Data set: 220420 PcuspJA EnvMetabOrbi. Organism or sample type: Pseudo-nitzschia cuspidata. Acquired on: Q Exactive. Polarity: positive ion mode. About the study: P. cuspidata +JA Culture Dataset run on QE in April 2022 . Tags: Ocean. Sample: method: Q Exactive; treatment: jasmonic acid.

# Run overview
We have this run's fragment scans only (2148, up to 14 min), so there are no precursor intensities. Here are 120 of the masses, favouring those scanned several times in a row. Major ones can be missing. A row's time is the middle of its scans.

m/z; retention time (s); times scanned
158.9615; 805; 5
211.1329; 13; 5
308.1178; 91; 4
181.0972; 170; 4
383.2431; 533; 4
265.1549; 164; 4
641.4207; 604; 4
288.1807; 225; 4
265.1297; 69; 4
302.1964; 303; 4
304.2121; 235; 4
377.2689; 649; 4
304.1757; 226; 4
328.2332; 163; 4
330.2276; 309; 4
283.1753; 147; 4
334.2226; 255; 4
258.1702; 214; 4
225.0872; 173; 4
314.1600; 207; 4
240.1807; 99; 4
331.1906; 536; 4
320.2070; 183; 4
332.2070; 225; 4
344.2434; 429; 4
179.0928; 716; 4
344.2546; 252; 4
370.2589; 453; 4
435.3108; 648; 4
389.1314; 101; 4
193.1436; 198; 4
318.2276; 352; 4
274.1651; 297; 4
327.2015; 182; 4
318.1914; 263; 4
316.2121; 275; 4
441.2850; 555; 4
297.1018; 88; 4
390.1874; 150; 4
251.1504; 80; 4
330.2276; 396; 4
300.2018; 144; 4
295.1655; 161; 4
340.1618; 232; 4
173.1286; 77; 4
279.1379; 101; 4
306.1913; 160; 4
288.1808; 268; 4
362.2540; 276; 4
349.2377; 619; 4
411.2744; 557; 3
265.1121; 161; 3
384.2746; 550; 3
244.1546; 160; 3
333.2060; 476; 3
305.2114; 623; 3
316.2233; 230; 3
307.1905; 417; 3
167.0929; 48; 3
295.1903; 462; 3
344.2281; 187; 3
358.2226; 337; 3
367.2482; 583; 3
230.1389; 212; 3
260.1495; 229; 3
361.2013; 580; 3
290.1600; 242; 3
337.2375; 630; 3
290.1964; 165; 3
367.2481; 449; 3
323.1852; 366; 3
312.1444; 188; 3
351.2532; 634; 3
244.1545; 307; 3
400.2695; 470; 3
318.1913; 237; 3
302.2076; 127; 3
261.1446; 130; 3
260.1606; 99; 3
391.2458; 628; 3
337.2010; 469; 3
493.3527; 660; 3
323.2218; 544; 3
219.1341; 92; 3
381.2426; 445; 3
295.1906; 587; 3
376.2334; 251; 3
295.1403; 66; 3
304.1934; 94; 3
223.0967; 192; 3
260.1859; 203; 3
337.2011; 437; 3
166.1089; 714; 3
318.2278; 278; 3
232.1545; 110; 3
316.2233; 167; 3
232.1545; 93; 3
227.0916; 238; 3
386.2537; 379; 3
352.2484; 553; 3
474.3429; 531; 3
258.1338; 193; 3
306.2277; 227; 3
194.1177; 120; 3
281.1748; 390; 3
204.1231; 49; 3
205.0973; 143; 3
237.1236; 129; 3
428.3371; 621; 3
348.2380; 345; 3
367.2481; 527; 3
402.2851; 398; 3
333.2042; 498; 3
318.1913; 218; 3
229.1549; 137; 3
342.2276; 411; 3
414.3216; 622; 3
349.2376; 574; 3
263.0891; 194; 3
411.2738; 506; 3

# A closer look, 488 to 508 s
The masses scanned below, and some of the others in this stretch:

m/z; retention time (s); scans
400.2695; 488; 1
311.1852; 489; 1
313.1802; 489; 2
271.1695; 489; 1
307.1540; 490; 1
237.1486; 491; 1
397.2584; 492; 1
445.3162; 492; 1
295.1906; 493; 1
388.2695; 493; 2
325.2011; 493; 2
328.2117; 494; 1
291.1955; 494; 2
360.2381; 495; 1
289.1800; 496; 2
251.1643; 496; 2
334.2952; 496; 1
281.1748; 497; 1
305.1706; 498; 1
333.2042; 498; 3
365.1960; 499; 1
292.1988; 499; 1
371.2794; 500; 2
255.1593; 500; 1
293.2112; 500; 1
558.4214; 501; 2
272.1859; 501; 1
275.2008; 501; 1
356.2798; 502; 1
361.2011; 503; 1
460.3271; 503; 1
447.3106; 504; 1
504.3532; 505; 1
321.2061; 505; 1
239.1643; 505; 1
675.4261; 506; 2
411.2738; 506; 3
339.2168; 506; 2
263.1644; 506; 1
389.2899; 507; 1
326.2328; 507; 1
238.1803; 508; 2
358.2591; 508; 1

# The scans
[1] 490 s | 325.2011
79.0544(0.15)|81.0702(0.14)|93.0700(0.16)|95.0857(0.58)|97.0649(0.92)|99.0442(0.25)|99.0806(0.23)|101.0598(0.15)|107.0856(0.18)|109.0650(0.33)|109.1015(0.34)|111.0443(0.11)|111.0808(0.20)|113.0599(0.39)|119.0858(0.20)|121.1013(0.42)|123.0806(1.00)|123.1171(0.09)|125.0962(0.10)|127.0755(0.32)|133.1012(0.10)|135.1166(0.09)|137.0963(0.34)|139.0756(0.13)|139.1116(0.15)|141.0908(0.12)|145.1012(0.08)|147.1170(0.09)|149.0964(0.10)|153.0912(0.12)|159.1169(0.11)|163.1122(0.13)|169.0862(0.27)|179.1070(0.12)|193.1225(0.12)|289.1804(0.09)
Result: Tentative composition C18H29O5+.
Fragment ions: 79.0544 C6H7+ | 81.0702 C6H9+ | 93.0700 C7H9+ | 95.0857 C7H11+ | 97.0649 C6H9O+ | 99.0442 C5H7O2+ | 99.0806 C6H11O+ | 101.0598 C5H9O2+ | 107.0856 C8H11+ | 109.0650 C7H9O+ | 109.1015 C8H13+ | 111.0443 C6H7O2+ | 111.0808 C7H11O+ | 113.0599 C6H9O2+ | 119.0858 C9H11+ | 123.1171 C9H15+ | 125.0962 C8H13O+ | 127.0755 C7H11O2+ | 135.1166 C10H15+ | 139.0756 C8H11O2+ | 139.1116 C9H15O+ | 141.0908 C8H13O2+ | 145.1012 C11H13+ | 147.1170 C11H15+ | 149.0964 C10H13O+ | 153.0912 C9H13O2+ | 159.1169 C12H15+ | 163.1122 C11H15O+ | 169.0862 C9H13O3+ | 179.1070 C11H15O2+ | 193.1225 C12H17O2+ | 289.1804 C18H25O3+

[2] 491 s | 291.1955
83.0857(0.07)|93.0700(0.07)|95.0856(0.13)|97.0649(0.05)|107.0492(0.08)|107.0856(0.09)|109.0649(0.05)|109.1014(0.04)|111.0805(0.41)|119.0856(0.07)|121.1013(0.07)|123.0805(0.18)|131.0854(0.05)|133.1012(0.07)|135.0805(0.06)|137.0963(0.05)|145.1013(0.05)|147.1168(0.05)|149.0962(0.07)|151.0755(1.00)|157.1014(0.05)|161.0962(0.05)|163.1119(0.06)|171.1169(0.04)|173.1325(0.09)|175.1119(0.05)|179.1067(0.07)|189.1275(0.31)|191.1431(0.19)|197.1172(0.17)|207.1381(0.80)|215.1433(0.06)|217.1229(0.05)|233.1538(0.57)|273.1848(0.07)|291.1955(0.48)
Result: The ion is C18H27O3+.
Fragment ions: 83.0857 C6H11+ | 93.0700 C7H9+ | 95.0856 C7H11+ | 97.0649 C6H9O+ | 107.0492 C7H7O+ | 107.0856 C8H11+ | 109.0649 C7H9O+ | 111.0805 C7H11O+ | 119.0856 C9H11+ | 131.0854 C10H11+ | 135.0805 C9H11O+ | 145.1013 C11H13+ | 147.1168 C11H15+ | 149.0962 C10H13O+ | 151.0755 C9H11O2+ | 157.1014 C12H13+ | 161.0962 C11H13O+ | 163.1119 C11H15O+ | 171.1169 C13H15+ | 173.1325 C13H17+ | 175.1119 C12H15O+ | 179.1067 C11H15O2+ | 189.1275 C13H17O+ | 191.1431 C13H19O+ | 197.1172 C11H17O3+ | 207.1381 C13H19O2+ | 215.1433 C15H19O+ | 217.1229 C14H17O2+ | 233.1538 C15H21O2+ | 273.1848 C18H25O2+ | 291.1955 precursor

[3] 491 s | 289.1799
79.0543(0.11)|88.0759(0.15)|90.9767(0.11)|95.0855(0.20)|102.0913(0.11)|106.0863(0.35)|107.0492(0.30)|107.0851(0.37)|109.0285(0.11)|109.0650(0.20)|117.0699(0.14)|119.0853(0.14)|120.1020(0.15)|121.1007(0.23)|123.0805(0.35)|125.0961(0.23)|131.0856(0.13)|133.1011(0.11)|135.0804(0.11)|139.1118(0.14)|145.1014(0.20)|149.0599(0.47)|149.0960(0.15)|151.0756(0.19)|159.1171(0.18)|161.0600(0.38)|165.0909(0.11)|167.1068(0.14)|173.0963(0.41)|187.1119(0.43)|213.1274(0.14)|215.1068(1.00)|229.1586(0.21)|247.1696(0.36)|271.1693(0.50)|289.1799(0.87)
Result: The ion is C18H25O3+.
Fragment ions: 79.0543 C6H7+ | 95.0855 C7H11+ | 107.0492 C7H7O+ | 107.0851 C8H11+ | 109.0285 C6H5O2+ | 109.0650 C7H9O+ | 117.0699 C9H9+ | 119.0853 C9H11+ | 125.0961 C8H13O+ | 131.0856 C10H11+ | 135.0804 C9H11O+ | 139.1118 C9H15O+ | 145.1014 C11H13+ | 149.0599 C9H9O2+ | 149.0960 C10H13O+ | 151.0756 C9H11O2+ | 159.1171 C12H15+ | 161.0600 C10H9O2+ | 165.0909 C10H13O2+ | 167.1068 C10H15O2+ | 173.0963 C12H13O+ | 187.1119 C13H15O+ | 213.1274 C15H17O+ | 215.1068 C14H15O2+ | 229.1586 C16H21O+ | 247.1696 C16H23O2+ | 271.1693 C18H23O2+ | 289.1799 precursor
Chance of each structure for C18H24O3 [M+H]+: CC(=O)C=CC=C(C)C=CC1=C(C)C(=O)C(O)CC1(C)C 10% | CC(C=CC1(O)C(C)=C(C2CC2)C(=O)CC1(C)C)=CC=O 4% | something else 86%

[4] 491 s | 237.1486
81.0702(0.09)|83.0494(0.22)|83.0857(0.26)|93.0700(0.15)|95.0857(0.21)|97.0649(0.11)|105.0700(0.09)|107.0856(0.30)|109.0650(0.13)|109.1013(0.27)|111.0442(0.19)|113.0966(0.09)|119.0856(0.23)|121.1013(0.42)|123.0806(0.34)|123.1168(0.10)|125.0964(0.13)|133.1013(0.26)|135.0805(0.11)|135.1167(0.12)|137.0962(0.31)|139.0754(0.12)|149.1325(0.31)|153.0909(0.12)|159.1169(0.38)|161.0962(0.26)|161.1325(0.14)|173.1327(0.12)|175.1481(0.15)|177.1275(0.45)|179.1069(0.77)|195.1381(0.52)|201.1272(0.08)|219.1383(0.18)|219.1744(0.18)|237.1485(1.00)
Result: C14H21O3+; most likely C14H20O3 as [M+H]+. No structure assigned.
Fragment ions: 81.0702 C6H9+ | 83.0494 C5H7O+ | 83.0857 C6H11+ | 93.0700 C7H9+ | 95.0857 C7H11+ | 97.0649 C6H9O+ | 105.0700 C8H9+ | 107.0856 C8H11+ | 109.0650 C7H9O+ | 109.1013 C8H13+ | 111.0442 C6H7O2+ | 113.0966 C7H13O+ | 119.0856 C9H11+ | 123.1168 C9H15+ | 125.0964 C8H13O+ | 135.0805 C9H11O+ | 135.1167 C10H15+ | 139.0754 C8H11O2+ | 149.1325 C11H17+ | 153.0909 C9H13O2+ | 159.1169 C12H15+ | 161.0962 C11H13O+ | 161.1325 C12H17+ | 173.1327 C13H17+ | 175.1481 C13H19+ | 177.1275 C12H17O+ | 179.1069 C11H15O2+ | 195.1381 C12H19O2+ | 201.1272 C14H17O+ | 219.1383 C14H19O2+ | 237.1485 precursor

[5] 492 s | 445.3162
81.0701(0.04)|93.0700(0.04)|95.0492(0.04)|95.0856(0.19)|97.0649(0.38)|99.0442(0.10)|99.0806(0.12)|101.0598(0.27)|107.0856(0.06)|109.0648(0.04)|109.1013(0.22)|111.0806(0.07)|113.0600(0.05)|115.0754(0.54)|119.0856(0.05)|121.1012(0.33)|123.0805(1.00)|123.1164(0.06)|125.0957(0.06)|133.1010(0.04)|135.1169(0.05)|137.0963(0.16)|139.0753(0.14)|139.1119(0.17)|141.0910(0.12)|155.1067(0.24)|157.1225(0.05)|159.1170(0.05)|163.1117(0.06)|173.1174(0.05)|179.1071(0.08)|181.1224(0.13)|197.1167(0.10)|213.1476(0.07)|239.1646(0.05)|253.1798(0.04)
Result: Tentative composition C24H45O7+.
Fragment ions: 81.0701 C6H9+ | 93.0700 C7H9+ | 95.0492 C6H7O+ | 95.0856 C7H11+ | 97.0649 C6H9O+ | 99.0442 C5H7O2+ | 99.0806 C6H11O+ | 101.0598 C5H9O2+ | 107.0856 C8H11+ | 109.0648 C7H9O+ | 109.1013 C8H13+ | 111.0806 C7H11O+ | 113.0600 C6H9O2+ | 115.0754 C6H11O2+ | 119.0856 C9H11+ | 123.1164 C9H15+ | 125.0957 C8H13O+ | 135.1169 C10H15+ | 139.0753 C8H11O2+ | 139.1119 C9H15O+ | 141.0910 C8H13O2+ | 155.1067 C9H15O2+ | 157.1225 C9H17O2+ | 159.1170 C12H15+ | 163.1117 C11H15O+ | 173.1174 C9H17O3+ | 179.1071 C11H15O2+ | 181.1224 C11H17O2+ | 197.1167 C11H17O3+ | 239.1646 C14H23O3+ | 253.1798 C15H25O3+

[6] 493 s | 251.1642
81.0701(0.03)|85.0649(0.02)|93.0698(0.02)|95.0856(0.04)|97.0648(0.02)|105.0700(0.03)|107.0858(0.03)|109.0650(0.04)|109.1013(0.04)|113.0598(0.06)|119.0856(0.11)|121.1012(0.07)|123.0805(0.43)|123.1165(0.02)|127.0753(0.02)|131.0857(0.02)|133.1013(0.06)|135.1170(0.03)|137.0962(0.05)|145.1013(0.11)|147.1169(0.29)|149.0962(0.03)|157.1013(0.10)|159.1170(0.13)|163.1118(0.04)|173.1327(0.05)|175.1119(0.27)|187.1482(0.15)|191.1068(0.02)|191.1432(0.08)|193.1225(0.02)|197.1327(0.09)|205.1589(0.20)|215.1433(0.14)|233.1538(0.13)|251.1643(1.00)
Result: C15H23O3+; most likely C15H22O3 as [M+H]+. No structure assigned.
Fragment ions: 81.0701 C6H9+ | 85.0649 C5H9O+ | 93.0698 C7H9+ | 95.0856 C7H11+ | 97.0648 C6H9O+ | 105.0700 C8H9+ | 107.0858 C8H11+ | 109.0650 C7H9O+ | 109.1013 C8H13+ | 113.0598 C6H9O2+ | 119.0856 C9H11+ | 123.1165 C9H15+ | 127.0753 C7H11O2+ | 131.0857 C10H11+ | 135.1170 C10H15+ | 145.1013 C11H13+ | 147.1169 C11H15+ | 149.0962 C10H13O+ | 157.1013 C12H13+ | 159.1170 C12H15+ | 163.1118 C11H15O+ | 173.1327 C13H17+ | 175.1119 C12H15O+ | 187.1482 C14H19+ | 191.1068 C12H15O2+ | 191.1432 C13H19O+ | 193.1225 C12H17O2+ | 197.1327 C15H17+ | 205.1589 C14H21O+ | 215.1433 C15H19O+ | 233.1538 C15H21O2+ | 251.1643 precursor

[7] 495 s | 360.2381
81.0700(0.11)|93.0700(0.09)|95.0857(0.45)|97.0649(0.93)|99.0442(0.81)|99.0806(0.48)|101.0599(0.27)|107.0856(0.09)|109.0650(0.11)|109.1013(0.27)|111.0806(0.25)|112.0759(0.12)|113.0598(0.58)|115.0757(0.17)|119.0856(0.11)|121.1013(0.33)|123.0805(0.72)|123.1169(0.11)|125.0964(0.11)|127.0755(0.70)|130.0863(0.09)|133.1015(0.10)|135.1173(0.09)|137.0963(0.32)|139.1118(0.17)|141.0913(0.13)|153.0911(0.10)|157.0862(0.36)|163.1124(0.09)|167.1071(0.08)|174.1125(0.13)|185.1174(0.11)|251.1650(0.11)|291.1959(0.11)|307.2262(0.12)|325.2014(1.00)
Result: C18H34NO6+; most likely C18H30O6 as [M+NH4]+. No structure assigned.
Fragment ions: 81.0700 C6H9+ | 93.0700 C7H9+ | 95.0857 C7H11+ | 97.0649 C6H9O+ | 99.0442 C5H7O2+ | 99.0806 C6H11O+ | 101.0599 C5H9O2+ | 107.0856 C8H11+ | 109.0650 C7H9O+ | 109.1013 C8H13+ | 111.0806 C7H11O+ | 113.0598 C6H9O2+ | 115.0757 C6H11O2+ | 119.0856 C9H11+ | 123.1169 C9H15+ | 125.0964 C8H13O+ | 127.0755 C7H11O2+ | 135.1173 C10H15+ | 139.1118 C9H15O+ | 141.0913 C8H13O2+ | 153.0911 C9H13O2+ | 157.0862 C8H13O3+ | 163.1124 C11H15O+ | 167.1071 C10H15O2+ | 174.1125 C8H16NO3+ | 185.1174 C10H17O3+ | 251.1650 C15H23O3+ | 325.2014 C18H29O5+

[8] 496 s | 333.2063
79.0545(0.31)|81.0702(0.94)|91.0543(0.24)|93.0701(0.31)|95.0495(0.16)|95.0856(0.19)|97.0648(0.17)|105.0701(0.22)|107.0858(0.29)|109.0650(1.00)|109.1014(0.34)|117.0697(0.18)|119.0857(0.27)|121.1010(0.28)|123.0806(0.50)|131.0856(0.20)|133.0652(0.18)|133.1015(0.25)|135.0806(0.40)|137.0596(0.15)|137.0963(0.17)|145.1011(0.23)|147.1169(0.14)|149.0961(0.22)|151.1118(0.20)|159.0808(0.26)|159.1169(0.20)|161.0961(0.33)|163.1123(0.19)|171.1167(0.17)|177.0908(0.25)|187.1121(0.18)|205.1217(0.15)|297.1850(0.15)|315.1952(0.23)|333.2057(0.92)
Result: The ion is C20H29O4+.
Fragment ions: 79.0545 C6H7+ | 81.0702 C6H9+ | 91.0543 C7H7+ | 93.0701 C7H9+ | 95.0495 C6H7O+ | 95.0856 C7H11+ | 97.0648 C6H9O+ | 105.0701 C8H9+ | 107.0858 C8H11+ | 109.0650 C7H9O+ | 109.1014 C8H13+ | 117.0697 C9H9+ | 119.0857 C9H11+ | 131.0856 C10H11+ | 133.0652 C9H9O+ | 135.0806 C9H11O+ | 137.0596 C8H9O2+ | 145.1011 C11H13+ | 147.1169 C11H15+ | 149.0961 C10H13O+ | 151.1118 C10H15O+ | 159.0808 C11H11O+ | 159.1169 C12H15+ | 161.0961 C11H13O+ | 163.1123 C11H15O+ | 171.1167 C13H15+ | 177.0908 C11H13O2+ | 187.1121 C13H15O+ | 205.1217 C13H17O2+ | 297.1850 C20H25O2+ | 315.1952 C20H27O3+ | 333.2057 precursor

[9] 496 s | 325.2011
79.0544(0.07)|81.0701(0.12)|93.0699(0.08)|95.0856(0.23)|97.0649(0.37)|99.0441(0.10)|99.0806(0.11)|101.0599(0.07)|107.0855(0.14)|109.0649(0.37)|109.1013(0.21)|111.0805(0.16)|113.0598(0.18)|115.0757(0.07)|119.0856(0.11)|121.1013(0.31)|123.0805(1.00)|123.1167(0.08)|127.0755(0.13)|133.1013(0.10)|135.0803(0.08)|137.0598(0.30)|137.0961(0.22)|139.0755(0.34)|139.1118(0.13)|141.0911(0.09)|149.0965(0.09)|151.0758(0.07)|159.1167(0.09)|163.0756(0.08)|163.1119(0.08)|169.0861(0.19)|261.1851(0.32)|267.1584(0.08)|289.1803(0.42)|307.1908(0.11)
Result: The ion is C18H29O5+.
Fragment ions: 79.0544 C6H7+ | 81.0701 C6H9+ | 93.0699 C7H9+ | 95.0856 C7H11+ | 97.0649 C6H9O+ | 99.0441 C5H7O2+ | 99.0806 C6H11O+ | 101.0599 C5H9O2+ | 107.0855 C8H11+ | 109.0649 C7H9O+ | 109.1013 C8H13+ | 111.0805 C7H11O+ | 113.0598 C6H9O2+ | 115.0757 C6H11O2+ | 119.0856 C9H11+ | 123.1167 C9H15+ | 127.0755 C7H11O2+ | 135.0803 C9H11O+ | 137.0598 C8H9O2+ | 139.0755 C8H11O2+ | 139.1118 C9H15O+ | 141.0911 C8H13O2+ | 149.0965 C10H13O+ | 151.0758 C9H11O2+ | 159.1167 C12H15+ | 163.0756 C10H11O2+ | 163.1119 C11H15O+ | 169.0861 C9H13O3+ | 261.1851 C17H25O2+ | 289.1803 C18H25O3+ | 307.1908 C18H27O4+

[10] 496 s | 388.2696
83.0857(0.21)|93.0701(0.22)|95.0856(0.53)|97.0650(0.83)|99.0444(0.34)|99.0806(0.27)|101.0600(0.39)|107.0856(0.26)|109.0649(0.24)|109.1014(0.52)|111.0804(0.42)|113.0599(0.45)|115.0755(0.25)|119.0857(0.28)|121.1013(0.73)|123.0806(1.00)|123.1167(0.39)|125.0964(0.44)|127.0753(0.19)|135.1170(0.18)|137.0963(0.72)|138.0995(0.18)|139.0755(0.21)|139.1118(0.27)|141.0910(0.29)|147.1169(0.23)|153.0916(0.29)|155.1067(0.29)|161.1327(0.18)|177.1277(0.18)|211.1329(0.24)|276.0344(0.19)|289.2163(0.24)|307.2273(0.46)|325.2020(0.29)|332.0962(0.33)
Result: C20H38NO6+; most likely C20H34O6 as [M+NH4]+. No structure assigned.
Fragment ions: 83.0857 C6H11+ | 93.0701 C7H9+ | 95.0856 C7H11+ | 97.0650 C6H9O+ | 99.0444 C5H7O2+ | 99.0806 C6H11O+ | 101.0600 C5H9O2+ | 107.0856 C8H11+ | 109.0649 C7H9O+ | 109.1014 C8H13+ | 111.0804 C7H11O+ | 113.0599 C6H9O2+ | 115.0755 C6H11O2+ | 119.0857 C9H11+ | 123.1167 C9H15+ | 125.0964 C8H13O+ | 127.0753 C7H11O2+ | 135.1170 C10H15+ | 139.0755 C8H11O2+ | 139.1118 C9H15O+ | 141.0910 C8H13O2+ | 147.1169 C11H15+ | 153.0916 C9H13O2+ | 155.1067 C9H15O2+ | 161.1327 C12H17+ | 177.1277 C12H17O+ | 211.1329 C12H19O3+ | 289.2163 C19H29O2+ | 307.2273 C19H31O3+ | 325.2020 C18H29O5+

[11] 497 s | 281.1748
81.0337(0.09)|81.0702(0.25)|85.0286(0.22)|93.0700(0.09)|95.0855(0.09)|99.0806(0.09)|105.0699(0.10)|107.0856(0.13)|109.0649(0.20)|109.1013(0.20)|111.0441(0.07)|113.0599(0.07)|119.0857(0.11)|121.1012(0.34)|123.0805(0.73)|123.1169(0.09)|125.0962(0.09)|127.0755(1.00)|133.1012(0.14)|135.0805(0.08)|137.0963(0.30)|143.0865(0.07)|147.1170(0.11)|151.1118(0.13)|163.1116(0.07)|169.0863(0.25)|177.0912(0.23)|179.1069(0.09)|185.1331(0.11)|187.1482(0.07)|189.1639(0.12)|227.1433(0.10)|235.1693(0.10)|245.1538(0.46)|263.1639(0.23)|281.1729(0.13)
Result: The ion is C16H25O4+.
Fragment ions: 81.0337 C5H5O+ | 81.0702 C6H9+ | 85.0286 C4H5O2+ | 93.0700 C7H9+ | 95.0855 C7H11+ | 99.0806 C6H11O+ | 105.0699 C8H9+ | 107.0856 C8H11+ | 109.0649 C7H9O+ | 109.1013 C8H13+ | 111.0441 C6H7O2+ | 113.0599 C6H9O2+ | 119.0857 C9H11+ | 123.1169 C9H15+ | 125.0962 C8H13O+ | 127.0755 C7H11O2+ | 135.0805 C9H11O+ | 143.0865 C11H11+ | 147.1170 C11H15+ | 151.1118 C10H15O+ | 163.1116 C11H15O+ | 169.0863 C9H13O3+ | 177.0912 C11H13O2+ | 179.1069 C11H15O2+ | 185.1331 C14H17+ | 187.1482 C14H19+ | 189.1639 C14H21+ | 227.1433 C16H19O+ | 235.1693 C15H23O2+ | 245.1538 C16H21O2+ | 263.1639 C16H23O3+ | 281.1729 precursor

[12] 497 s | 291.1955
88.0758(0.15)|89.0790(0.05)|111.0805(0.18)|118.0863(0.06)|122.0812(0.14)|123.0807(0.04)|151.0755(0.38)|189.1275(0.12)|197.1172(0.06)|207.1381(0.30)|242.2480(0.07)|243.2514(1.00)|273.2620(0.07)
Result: C18H27O3+; most likely C18H26O3 as [M+H]+. No structure assigned.

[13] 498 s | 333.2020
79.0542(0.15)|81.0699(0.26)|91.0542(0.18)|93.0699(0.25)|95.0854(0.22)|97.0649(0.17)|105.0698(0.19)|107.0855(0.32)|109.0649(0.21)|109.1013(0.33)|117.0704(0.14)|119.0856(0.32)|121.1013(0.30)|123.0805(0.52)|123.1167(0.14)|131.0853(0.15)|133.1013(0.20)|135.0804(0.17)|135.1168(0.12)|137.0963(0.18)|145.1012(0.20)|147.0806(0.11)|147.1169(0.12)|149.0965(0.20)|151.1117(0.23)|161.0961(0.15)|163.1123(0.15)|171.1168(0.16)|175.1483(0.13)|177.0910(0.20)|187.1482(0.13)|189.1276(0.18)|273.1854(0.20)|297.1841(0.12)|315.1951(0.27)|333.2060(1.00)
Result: Low-mass fragments fit 163.1123 C11H15O+, 151.1117 C10H15O+, 147.1169 C11H15+, 135.1168 C10H15+, 135.0804 C9H11O+, 131.0853 C10H11+, 123.1167 C9H15+, 119.0856 C9H11+, 117.0704 C9H9+, 109.1013 C8H13+, 109.0649 C7H9O+, 107.0855 C8H11+, 105.0698 C8H9+, 97.0649 C6H9O+, 95.0854 C7H11+, 93.0699 C7H9+, 91.0542 C7H7+, 81.0699 C6H9+, 79.0542 C6H7+. Possible markers: 91.0542 (benzyl or tropylium).

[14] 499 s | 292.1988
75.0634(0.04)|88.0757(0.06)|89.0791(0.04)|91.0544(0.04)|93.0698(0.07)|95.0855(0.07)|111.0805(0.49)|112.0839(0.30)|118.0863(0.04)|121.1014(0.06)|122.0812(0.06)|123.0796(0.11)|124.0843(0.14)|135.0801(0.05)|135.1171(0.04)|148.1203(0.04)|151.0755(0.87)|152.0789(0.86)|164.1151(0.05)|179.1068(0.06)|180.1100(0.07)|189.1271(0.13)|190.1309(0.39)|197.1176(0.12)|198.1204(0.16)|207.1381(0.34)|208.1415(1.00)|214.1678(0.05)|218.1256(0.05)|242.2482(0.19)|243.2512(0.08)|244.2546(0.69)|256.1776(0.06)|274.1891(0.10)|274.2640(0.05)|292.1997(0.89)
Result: Tentative composition C18H27O3+. The selected precursor is its M+1 isotope peak.

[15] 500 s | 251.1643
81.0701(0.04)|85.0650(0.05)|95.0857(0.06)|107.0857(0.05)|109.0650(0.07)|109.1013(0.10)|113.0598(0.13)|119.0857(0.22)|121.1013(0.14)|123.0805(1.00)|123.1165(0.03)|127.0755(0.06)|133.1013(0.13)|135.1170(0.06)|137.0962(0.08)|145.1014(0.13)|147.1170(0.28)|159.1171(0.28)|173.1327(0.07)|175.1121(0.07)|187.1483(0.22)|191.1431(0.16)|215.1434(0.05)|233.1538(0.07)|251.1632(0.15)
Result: C15H23O3+; most likely C15H22O3 as [M+H]+. No structure assigned.
Fragment ions: 81.0701 C6H9+ | 85.0650 C5H9O+ | 95.0857 C7H11+ | 107.0857 C8H11+ | 109.0650 C7H9O+ | 109.1013 C8H13+ | 113.0598 C6H9O2+ | 119.0857 C9H11+ | 127.0755 C7H11O2+ | 135.1170 C10H15+ | 145.1014 C11H13+ | 147.1170 C11H15+ | 159.1171 C12H15+ | 173.1327 C13H17+ | 175.1121 C12H15O+ | 187.1483 C14H19+ | 191.1431 C13H19O+ | 215.1434 C15H19O+ | 233.1538 C15H21O2+ | 251.1632 precursor

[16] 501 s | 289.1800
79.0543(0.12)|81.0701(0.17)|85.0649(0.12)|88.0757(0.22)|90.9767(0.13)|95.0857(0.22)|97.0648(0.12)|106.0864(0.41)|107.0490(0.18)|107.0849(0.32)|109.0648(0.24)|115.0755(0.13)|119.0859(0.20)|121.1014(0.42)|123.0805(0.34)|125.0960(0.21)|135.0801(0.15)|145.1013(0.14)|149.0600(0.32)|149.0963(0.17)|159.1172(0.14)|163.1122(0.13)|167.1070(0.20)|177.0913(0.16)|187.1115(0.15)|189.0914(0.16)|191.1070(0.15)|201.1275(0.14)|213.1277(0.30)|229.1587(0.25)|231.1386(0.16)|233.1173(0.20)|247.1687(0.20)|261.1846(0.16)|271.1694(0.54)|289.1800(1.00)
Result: The ion is C18H25O3+.
Fragment ions: 79.0543 C6H7+ | 81.0701 C6H9+ | 85.0649 C5H9O+ | 95.0857 C7H11+ | 97.0648 C6H9O+ | 107.0490 C7H7O+ | 107.0849 C8H11+ | 109.0648 C7H9O+ | 115.0755 C6H11O2+ | 119.0859 C9H11+ | 125.0960 C8H13O+ | 135.0801 C9H11O+ | 145.1013 C11H13+ | 149.0600 C9H9O2+ | 149.0963 C10H13O+ | 159.1172 C12H15+ | 163.1122 C11H15O+ | 167.1070 C10H15O2+ | 177.0913 C11H13O2+ | 187.1115 C13H15O+ | 189.0914 C12H13O2+ | 191.1070 C12H15O2+ | 201.1275 C14H17O+ | 213.1277 C15H17O+ | 229.1587 C16H21O+ | 231.1386 C15H19O2+ | 233.1173 C14H17O3+ | 247.1687 C16H23O2+ | 261.1846 C17H25O2+ | 271.1694 C18H23O2+ | 289.1800 precursor

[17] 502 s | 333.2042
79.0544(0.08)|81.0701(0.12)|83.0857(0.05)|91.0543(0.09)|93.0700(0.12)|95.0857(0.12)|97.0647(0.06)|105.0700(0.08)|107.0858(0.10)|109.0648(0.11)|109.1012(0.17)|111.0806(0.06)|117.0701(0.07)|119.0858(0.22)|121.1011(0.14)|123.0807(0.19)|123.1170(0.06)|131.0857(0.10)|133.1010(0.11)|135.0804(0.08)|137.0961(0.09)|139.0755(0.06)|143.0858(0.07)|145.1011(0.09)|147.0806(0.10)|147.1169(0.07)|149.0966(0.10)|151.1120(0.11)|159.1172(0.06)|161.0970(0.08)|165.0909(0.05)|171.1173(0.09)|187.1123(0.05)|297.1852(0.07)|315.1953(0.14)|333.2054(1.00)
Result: Tentative composition C18H30NaO4+. The call may need more than this one scan.
Fragment ions: 79.0544 C6H7+ | 81.0701 C6H9+ | 83.0857 C6H11+ | 91.0543 C7H7+ | 93.0700 C7H9+ | 95.0857 C7H11+ | 97.0647 C6H9O+ | 105.0700 C8H9+ | 107.0858 C8H11+ | 109.0648 C7H9O+ | 109.1012 C8H13+ | 111.0806 C7H11O+ | 117.0701 C9H9+ | 119.0858 C9H11+ | 123.1170 C9H15+ | 131.0857 C10H11+ | 135.0804 C9H11O+ | 139.0755 C8H11O2+ | 143.0858 C11H11+ | 145.1011 C11H13+ | 147.0806 C10H11O+ | 147.1169 C11H15+ | 149.0966 C10H13O+ | 151.1120 C10H15O+ | 159.1172 C12H15+ | 161.0970 C11H13O+ | 165.0909 C10H13O2+ | 171.1173 C13H15+ | 333.2054 precursor

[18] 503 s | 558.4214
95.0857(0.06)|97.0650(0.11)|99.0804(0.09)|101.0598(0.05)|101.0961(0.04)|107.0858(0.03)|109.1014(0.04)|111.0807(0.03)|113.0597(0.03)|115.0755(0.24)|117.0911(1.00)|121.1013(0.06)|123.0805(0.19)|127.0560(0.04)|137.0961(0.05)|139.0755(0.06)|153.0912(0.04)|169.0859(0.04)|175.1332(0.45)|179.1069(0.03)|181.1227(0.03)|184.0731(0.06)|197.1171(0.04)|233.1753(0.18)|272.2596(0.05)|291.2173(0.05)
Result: Likely PPG (9), CC(O)COC(C)COC(C)COC(C)COC(C)COC(C)COC(C)COC(C)COC(C)CO (C27H56O10, [M+NH4]+).
Fragment ions: 95.0857 C7H11+ | 97.0650 C6H9O+ | 99.0804 C6H11O+ | 101.0598 C5H9O2+ | 101.0961 C6H13O+ | 109.1014 C8H13+ | 115.0755 C6H11O2+ | 117.0911 C6H13O2+ | 139.0755 C8H11O2+ | 169.0859 C9H13O3+ | 175.1332 C9H19O3+ | 233.1753 C12H25O4+ | 272.2596 C16H34NO2+ | 291.2173 C15H31O5+
Chance of each structure for C27H56O10 [M+NH4]+: PPG (9), CC(O)COC(C)COC(C)COC(C)COC(C)COC(C)COC(C)COC(C)COC(C)CO 79% | something else 21%

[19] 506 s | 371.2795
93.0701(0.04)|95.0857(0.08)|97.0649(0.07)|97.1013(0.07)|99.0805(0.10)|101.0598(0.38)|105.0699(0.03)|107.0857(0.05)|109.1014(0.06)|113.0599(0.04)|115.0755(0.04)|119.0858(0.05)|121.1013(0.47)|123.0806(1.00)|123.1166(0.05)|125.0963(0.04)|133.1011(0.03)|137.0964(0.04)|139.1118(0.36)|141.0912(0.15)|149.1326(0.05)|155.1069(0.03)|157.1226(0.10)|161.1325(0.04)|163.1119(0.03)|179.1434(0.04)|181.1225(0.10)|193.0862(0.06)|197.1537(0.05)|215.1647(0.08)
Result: Tentative composition C21H39O5+.
Fragment ions: 95.0857 C7H11+ | 97.0649 C6H9O+ | 97.1013 C7H13+ | 99.0805 C6H11O+ | 101.0598 C5H9O2+ | 107.0857 C8H11+ | 109.1014 C8H13+ | 115.0755 C6H11O2+ | 119.0858 C9H11+ | 123.1166 C9H15+ | 125.0963 C8H13O+ | 139.1118 C9H15O+ | 141.0912 C8H13O2+ | 149.1326 C11H17+ | 157.1226 C9H17O2+ | 161.1325 C12H17+ | 179.1434 C12H19O+ | 181.1225 C11H17O2+ | 193.0862 C11H13O3+ | 197.1537 C12H21O2+ | 215.1647 C12H23O3+

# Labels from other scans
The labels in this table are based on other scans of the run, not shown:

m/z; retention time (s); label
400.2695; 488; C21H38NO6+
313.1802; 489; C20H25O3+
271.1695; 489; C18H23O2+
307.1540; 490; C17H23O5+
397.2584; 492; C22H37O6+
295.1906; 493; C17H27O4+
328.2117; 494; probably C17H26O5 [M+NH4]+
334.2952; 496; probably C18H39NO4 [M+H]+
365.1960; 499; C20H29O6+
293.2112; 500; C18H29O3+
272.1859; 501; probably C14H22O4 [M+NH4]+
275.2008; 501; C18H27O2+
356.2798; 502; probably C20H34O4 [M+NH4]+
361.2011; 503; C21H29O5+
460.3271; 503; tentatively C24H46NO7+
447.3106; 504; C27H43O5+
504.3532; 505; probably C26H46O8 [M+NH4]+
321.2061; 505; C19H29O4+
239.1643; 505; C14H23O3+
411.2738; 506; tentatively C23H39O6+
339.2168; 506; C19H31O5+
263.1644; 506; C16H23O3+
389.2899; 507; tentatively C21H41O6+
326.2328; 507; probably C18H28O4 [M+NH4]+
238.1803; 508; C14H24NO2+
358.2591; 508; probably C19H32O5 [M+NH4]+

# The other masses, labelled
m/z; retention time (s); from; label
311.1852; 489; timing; probably [M+H]+ of the molecule that gives 328.2117 (C17H26O5)
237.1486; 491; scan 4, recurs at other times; probably C14H20O3 [M+H]+ (perhaps background, or a peak's tail)
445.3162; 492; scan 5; tentatively C24H45O7+
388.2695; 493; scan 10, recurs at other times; probably C20H34O6 [M+NH4]+ (perhaps background, or a peak's tail)
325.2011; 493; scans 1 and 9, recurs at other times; tentatively C18H29O5+ (perhaps background, or a peak's tail)
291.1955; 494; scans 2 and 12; probably C18H26O3 [M+H]+
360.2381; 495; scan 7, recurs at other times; probably C18H30O6 [M+NH4]+ (perhaps background, or a peak's tail)
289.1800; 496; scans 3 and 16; C18H25O3+
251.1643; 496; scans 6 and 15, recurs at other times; probably C15H22O3 [M+H]+ (perhaps background, or a peak's tail)
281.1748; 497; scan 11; C16H25O4+
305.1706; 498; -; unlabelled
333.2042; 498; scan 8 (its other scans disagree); C20H29O4+
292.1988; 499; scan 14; perhaps an isotope peak of C18H27O3+
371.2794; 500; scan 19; tentatively C21H39O5+
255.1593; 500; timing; probably [M+H]+ of the molecule that gives 272.1859 (C14H22O4)
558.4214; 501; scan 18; likely PPG (9), C27H56O10 [M+NH4]+, usually a lab contaminant
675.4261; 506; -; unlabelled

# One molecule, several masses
- At 494 s, 2 masses probably come from one molecule, C17H26O5: 328.2117 [M+NH4]+ and 311.1852 [M+H]+.
- At 501 s, 2 masses probably come from one molecule, C14H22O4: 272.1859 [M+NH4]+ and 255.1593 [M+H]+.